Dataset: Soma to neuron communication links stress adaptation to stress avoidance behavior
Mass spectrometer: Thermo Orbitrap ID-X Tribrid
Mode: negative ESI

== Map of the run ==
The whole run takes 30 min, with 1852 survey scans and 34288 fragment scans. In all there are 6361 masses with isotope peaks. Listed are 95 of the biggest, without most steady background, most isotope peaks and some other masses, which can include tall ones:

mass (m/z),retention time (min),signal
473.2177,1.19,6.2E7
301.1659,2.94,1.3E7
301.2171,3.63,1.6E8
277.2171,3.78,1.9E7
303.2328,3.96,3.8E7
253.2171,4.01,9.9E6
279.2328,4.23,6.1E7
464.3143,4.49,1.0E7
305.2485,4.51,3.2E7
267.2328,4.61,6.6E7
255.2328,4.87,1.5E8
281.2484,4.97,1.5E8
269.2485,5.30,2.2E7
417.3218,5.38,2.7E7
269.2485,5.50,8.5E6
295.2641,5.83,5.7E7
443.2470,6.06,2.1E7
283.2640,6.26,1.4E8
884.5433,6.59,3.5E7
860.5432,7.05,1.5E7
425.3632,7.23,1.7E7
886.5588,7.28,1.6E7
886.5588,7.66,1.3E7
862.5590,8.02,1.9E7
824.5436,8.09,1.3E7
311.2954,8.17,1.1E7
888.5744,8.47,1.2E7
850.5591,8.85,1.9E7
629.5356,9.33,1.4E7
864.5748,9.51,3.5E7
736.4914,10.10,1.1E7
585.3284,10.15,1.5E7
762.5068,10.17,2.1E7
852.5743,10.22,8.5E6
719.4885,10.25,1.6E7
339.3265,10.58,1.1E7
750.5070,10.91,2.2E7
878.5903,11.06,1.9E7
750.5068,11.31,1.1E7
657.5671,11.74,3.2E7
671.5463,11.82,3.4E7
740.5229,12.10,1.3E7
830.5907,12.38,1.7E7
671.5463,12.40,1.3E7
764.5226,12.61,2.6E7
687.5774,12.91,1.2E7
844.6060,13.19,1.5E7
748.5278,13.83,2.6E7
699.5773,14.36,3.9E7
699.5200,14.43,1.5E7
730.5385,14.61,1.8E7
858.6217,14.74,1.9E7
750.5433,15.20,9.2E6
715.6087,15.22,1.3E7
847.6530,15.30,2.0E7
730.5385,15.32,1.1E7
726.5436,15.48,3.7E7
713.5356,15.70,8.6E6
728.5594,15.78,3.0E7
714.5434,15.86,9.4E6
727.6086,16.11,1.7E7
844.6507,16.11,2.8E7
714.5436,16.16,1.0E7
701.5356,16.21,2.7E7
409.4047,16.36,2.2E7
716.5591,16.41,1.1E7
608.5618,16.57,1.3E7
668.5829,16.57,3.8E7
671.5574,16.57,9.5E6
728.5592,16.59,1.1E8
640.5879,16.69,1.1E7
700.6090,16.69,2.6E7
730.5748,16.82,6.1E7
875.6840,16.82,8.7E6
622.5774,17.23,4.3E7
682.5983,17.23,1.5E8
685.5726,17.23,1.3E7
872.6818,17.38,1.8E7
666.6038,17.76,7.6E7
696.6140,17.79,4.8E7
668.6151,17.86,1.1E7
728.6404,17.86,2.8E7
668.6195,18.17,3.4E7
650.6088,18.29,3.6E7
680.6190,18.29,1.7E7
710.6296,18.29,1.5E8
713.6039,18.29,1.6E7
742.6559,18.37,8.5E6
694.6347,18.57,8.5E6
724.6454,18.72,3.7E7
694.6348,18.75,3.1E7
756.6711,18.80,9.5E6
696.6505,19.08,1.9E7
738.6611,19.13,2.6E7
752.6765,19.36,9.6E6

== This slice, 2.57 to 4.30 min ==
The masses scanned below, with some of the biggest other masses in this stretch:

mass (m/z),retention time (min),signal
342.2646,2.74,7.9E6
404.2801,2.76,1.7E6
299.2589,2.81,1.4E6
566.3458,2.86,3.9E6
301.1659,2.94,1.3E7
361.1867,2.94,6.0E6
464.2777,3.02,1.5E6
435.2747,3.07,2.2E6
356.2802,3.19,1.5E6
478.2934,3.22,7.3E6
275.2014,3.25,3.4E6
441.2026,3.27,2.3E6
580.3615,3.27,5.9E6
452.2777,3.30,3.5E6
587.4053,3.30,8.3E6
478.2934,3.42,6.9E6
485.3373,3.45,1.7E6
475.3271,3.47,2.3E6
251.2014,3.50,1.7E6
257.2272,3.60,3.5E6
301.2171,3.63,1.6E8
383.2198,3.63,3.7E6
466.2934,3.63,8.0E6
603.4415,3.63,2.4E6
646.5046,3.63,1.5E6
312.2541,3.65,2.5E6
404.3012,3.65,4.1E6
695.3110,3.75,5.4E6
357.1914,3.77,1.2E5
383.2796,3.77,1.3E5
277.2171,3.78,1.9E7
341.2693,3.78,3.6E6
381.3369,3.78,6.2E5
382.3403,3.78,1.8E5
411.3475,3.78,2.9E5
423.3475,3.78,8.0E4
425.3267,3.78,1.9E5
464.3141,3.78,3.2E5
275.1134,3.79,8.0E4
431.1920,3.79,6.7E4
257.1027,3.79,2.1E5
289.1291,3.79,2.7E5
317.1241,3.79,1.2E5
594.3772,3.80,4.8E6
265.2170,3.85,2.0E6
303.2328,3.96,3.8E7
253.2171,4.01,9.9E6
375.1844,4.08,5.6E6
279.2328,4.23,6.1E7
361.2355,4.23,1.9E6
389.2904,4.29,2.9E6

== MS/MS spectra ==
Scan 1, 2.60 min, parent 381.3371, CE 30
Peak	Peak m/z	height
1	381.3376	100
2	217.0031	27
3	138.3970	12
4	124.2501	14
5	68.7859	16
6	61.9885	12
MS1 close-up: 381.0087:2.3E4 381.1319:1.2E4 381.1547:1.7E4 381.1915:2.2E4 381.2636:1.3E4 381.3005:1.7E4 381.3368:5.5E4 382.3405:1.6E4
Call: Ion formula probably C24H45O3-. This scan alone may not settle the call. The spectrum may be mixed.

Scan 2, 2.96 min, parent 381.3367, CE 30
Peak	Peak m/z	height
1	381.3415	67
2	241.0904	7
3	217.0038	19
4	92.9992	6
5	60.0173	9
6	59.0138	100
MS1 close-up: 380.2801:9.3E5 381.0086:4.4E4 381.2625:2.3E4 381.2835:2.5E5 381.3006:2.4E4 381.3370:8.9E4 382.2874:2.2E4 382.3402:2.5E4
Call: Formula candidates: C24H45O3-, score 0.40. The spectrum may be mixed.

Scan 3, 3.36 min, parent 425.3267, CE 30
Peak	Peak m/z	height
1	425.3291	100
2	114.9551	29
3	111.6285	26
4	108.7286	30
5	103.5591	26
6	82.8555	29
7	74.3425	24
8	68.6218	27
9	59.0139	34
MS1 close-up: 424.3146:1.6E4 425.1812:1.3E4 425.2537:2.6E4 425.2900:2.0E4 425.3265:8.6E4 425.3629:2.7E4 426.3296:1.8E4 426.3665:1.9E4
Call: Ion formula probably C25H45O5-. Some main peaks are unassigned, so the spectrum may be mixed. The spectrum may be mixed.

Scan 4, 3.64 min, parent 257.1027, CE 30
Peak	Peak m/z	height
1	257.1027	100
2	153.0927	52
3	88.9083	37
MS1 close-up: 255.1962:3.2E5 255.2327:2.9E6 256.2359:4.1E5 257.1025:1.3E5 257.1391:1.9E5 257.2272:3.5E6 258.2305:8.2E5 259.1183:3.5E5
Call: Ion formula C12H17O6-; adduct and structure open. This scan alone may not settle the call. (p = 0.95) The spectrum may be mixed.
Peak assignments:
- m/z 153.0927 C9H13O2-
- m/z 257.1027 precursor

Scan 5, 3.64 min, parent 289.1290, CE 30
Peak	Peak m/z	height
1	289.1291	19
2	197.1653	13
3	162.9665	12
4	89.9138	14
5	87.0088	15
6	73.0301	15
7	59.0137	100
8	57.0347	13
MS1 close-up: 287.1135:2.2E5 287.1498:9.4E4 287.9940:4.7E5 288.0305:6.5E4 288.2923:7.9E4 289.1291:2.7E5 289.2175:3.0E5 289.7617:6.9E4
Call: Ion formula probably C13H21O7-. (p = 0.77) The spectrum may be mixed.
Peak assignments:
- m/z 57.0347 C3H5O-
- m/z 59.0137 C2H3O2-
- m/z 73.0301 C3H5O2-
- m/z 87.0088 C3H3O3-
- m/z 289.1291 precursor

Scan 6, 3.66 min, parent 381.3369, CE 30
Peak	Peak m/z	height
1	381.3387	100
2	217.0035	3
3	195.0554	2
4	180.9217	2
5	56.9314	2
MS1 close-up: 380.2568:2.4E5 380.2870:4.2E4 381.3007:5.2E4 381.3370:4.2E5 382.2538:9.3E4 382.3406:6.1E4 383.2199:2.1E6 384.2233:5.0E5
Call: Ion formula C24H45O3-; adduct and structure open. This scan alone may not settle the call.

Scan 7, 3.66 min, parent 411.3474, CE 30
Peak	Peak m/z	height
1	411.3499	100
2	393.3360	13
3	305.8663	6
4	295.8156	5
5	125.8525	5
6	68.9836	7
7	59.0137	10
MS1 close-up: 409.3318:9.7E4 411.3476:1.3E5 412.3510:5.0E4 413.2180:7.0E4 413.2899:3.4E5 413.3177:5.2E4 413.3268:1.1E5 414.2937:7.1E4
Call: Ion formula probably C25H47O4-.

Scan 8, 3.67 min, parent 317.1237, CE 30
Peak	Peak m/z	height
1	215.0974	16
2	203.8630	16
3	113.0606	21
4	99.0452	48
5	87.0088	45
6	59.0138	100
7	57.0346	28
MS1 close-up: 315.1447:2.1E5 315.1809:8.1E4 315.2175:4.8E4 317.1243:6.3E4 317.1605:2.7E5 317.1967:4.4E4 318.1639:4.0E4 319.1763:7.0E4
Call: Ion formula probably C14H21O8-. (p = 0.57) The spectrum may be mixed.
Peak assignments:
- m/z 57.0346 C3H5O-
- m/z 59.0138 C2H3O2-
- m/z 87.0088 C3H3O3-
- m/z 99.0452 C5H7O2-
- m/z 113.0606 C6H9O2-

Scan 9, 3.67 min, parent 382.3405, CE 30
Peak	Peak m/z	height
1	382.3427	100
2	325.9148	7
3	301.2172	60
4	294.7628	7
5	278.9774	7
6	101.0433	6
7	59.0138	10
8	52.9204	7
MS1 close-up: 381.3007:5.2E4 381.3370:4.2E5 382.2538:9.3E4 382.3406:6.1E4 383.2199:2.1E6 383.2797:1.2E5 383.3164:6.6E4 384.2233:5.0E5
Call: Ion formula probably C24H45O3-. The selected precursor is its M+1 isotope peak. The spectrum may be mixed.

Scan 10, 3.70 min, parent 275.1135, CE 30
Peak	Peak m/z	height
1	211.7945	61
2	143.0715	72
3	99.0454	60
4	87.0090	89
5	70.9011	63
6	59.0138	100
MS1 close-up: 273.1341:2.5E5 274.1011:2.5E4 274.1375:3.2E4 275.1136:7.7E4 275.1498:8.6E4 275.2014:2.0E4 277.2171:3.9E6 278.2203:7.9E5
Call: Ion formula probably C12H19O7-. (p = 0.62) The spectrum may be mixed.
Peak assignments:
- m/z 59.0138 C2H3O2-
- m/z 87.0090 C3H3O3-
- m/z 99.0454 C5H7O2-
- m/z 143.0715 C7H11O3-

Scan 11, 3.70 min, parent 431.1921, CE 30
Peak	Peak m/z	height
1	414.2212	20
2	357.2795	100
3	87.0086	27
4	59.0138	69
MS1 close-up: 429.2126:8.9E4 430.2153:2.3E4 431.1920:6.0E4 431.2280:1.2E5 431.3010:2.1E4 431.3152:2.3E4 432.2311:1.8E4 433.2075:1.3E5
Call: Ion formula probably C20H31O10-. This scan alone may not settle the call. Some main peaks are unassigned, so the spectrum may be mixed. The spectrum may be mixed.

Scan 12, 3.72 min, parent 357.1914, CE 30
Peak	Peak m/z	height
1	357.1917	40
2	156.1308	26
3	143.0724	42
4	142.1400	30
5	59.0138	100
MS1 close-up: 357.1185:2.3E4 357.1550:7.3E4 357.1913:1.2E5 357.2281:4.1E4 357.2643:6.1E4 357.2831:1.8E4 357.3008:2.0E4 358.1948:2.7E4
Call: Ion formula probably C18H29O7-. (p = 0.85) The spectrum may be mixed.
Peak assignments:
- m/z 59.0138 C2H3O2-
- m/z 357.1917 precursor

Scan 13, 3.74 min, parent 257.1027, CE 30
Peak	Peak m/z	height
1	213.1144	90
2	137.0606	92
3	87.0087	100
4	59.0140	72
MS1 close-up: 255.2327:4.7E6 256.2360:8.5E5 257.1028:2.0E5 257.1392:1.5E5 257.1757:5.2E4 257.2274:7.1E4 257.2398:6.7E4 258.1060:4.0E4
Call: Likely formula C12H18O6 ([M-H]-, ion C12H17O6-). (p = 0.70) The spectrum may be mixed.
Peak assignments:
- m/z 59.0140 C2H3O2-
- m/z 87.0087 C3H3O3-
- m/z 137.0606 C8H9O2-
Ranked candidates for C12H18O6 [M-H]-:
- CCOC(=O)C1(C(=O)O)CCC2(CC1)OCCO2, p=0.09
- 2-cyclohexyl-2-methyl-1,3-dioxolane-4,5-dicarboxylic acid, CC1(C2CCCCC2)OC(C(=O)O)C(C(=O)O)O1, p=0.06
- Hexylitaconic acid E, C=C(C(=O)O)C(CCCCCOC(C)=O)C(=O)O, p=0.04
- not listed, p=0.81

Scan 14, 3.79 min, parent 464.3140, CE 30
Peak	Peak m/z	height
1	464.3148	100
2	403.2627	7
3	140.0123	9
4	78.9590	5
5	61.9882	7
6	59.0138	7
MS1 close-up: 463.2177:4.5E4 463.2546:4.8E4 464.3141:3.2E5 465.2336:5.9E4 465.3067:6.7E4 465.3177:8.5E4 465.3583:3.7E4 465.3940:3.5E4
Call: Ion formula probably C23H47NO6P-. (p = 0.90). Class: Glycerophospholipids.
Peak assignments:
- m/z 59.0138 C2H3O2-
- m/z 78.9590 O3P-
- m/z 140.0123 C2H7NO4P-
- m/z 403.2627 C21H40O5P-
- m/z 464.3148 precursor

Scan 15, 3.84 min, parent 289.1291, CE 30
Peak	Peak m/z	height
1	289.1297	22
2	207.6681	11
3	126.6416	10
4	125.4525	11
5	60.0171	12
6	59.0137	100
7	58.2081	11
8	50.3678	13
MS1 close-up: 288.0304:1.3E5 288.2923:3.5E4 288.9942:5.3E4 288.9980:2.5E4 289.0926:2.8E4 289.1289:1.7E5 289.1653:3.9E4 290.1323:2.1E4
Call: Ion formula C13H21O7-; adduct and structure open. (p = 0.91) The spectrum may be mixed.
Peak assignments:
- m/z 59.0137 C2H3O2-
- m/z 289.1297 precursor

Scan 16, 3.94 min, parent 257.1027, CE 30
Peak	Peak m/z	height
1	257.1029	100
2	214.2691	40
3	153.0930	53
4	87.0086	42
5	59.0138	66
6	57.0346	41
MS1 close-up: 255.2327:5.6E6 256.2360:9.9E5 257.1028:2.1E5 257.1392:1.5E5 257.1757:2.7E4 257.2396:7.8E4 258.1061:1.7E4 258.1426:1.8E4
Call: Ion formula C12H17O6-; adduct and structure open. (p = 0.99).
Peak assignments:
- m/z 57.0346 C3H5O-
- m/z 59.0138 C2H3O2-
- m/z 87.0086 C3H3O3-
- m/z 153.0930 C9H13O2-
- m/z 257.1029 precursor

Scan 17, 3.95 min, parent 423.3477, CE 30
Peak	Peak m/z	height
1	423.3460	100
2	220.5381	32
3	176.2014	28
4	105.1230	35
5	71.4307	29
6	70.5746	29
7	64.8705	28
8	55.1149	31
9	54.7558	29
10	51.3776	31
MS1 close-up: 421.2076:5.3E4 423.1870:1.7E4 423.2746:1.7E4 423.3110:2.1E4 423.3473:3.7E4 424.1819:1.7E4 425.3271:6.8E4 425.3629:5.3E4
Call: Ion formula probably C26H47O4-. This ion alone may not settle the call. Some main peaks are unassigned, so the spectrum may be mixed. The spectrum may be mixed.

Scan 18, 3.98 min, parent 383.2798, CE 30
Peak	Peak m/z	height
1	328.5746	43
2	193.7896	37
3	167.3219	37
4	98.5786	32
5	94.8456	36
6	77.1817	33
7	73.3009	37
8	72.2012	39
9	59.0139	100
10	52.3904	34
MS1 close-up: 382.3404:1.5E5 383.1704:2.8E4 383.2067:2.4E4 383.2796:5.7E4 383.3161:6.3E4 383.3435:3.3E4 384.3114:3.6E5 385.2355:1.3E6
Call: Ion formula probably C22H39O5-. This scan alone may not settle the call. Some main peaks are unassigned, so the spectrum may be mixed. The spectrum may be mixed.

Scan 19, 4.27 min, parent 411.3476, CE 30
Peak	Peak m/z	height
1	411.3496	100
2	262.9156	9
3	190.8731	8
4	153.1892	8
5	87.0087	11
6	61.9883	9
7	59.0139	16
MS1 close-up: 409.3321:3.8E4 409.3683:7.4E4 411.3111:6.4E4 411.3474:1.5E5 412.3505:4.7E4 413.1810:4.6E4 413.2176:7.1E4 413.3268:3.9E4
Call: Ion formula C25H47O4-; adduct and structure open. This scan alone may not settle the call.

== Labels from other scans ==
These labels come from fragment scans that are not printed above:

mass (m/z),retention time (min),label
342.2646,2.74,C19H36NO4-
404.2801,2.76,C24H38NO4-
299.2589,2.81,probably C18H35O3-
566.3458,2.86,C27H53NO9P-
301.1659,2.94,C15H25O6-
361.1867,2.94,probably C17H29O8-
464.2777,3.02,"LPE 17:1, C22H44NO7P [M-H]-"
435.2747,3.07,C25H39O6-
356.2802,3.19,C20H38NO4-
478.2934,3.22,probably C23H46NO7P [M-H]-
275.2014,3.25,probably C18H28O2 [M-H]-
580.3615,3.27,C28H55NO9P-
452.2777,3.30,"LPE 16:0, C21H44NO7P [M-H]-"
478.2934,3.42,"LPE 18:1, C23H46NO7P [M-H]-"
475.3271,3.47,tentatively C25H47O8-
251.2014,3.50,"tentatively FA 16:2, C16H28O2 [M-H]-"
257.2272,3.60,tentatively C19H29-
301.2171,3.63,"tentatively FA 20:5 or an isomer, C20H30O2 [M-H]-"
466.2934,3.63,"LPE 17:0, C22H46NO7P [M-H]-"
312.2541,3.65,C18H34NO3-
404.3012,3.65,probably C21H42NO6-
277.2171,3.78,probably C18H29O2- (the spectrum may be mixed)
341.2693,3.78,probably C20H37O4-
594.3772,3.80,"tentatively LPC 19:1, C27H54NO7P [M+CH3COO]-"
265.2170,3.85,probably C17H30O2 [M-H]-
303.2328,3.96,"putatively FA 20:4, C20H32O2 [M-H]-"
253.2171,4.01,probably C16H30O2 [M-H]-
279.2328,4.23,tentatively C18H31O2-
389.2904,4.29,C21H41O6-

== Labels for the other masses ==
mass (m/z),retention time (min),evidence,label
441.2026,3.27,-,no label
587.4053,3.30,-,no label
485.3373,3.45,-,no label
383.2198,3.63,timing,probably [M-H+CH3COONa]- of the molecule that gives 301.2171 (tentatively FA 20:5 or an isomer)
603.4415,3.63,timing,probably [2M-H]- of the molecule that gives 301.2171 (tentatively FA 20:5 or an isomer)
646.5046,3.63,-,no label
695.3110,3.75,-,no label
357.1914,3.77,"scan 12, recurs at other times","tentatively C18H29O7- (the spectrum may be mixed) (perhaps background, or a peak's tail)"
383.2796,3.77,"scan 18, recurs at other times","tentatively C22H39O5- (the spectrum may be mixed) (perhaps background, or a peak's tail)"
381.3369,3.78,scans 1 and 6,tentatively C24H45O3- (the spectrum may be mixed)
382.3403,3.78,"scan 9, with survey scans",probably an isotope peak of 381.3369
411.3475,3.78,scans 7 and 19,tentatively C25H47O4-
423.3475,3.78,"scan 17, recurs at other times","tentatively C26H47O4- (the spectrum may be mixed) (perhaps background, or a peak's tail)"
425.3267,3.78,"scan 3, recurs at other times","tentatively C25H45O5- (the spectrum may be mixed) (perhaps background, or a peak's tail)"
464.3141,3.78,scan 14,tentatively C23H47NO6P-
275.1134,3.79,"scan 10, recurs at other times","tentatively C12H19O7- (the spectrum may be mixed) (perhaps background, or a peak's tail)"
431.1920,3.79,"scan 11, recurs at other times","tentatively C20H31O10- (the spectrum may be mixed) (perhaps background, or a peak's tail)"
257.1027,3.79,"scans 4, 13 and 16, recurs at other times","probably C12H18O6 [M-H]- (the spectrum may be mixed) (perhaps background, or a peak's tail)"
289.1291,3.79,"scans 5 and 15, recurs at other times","tentatively C13H21O7- (the spectrum may be mixed) (perhaps background, or a peak's tail)"
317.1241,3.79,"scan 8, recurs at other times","tentatively C14H21O8- (the spectrum may be mixed) (perhaps background, or a peak's tail)"
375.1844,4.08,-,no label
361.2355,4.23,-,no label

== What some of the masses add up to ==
- At 3.63 min, 3 masses probably come from one molecule, tentatively FA 20:5 or an isomer (C20H30O2): 301.2171 [M-H]-, 383.2198 [M-H+CH3COONa]- and 603.4415 [2M-H]-.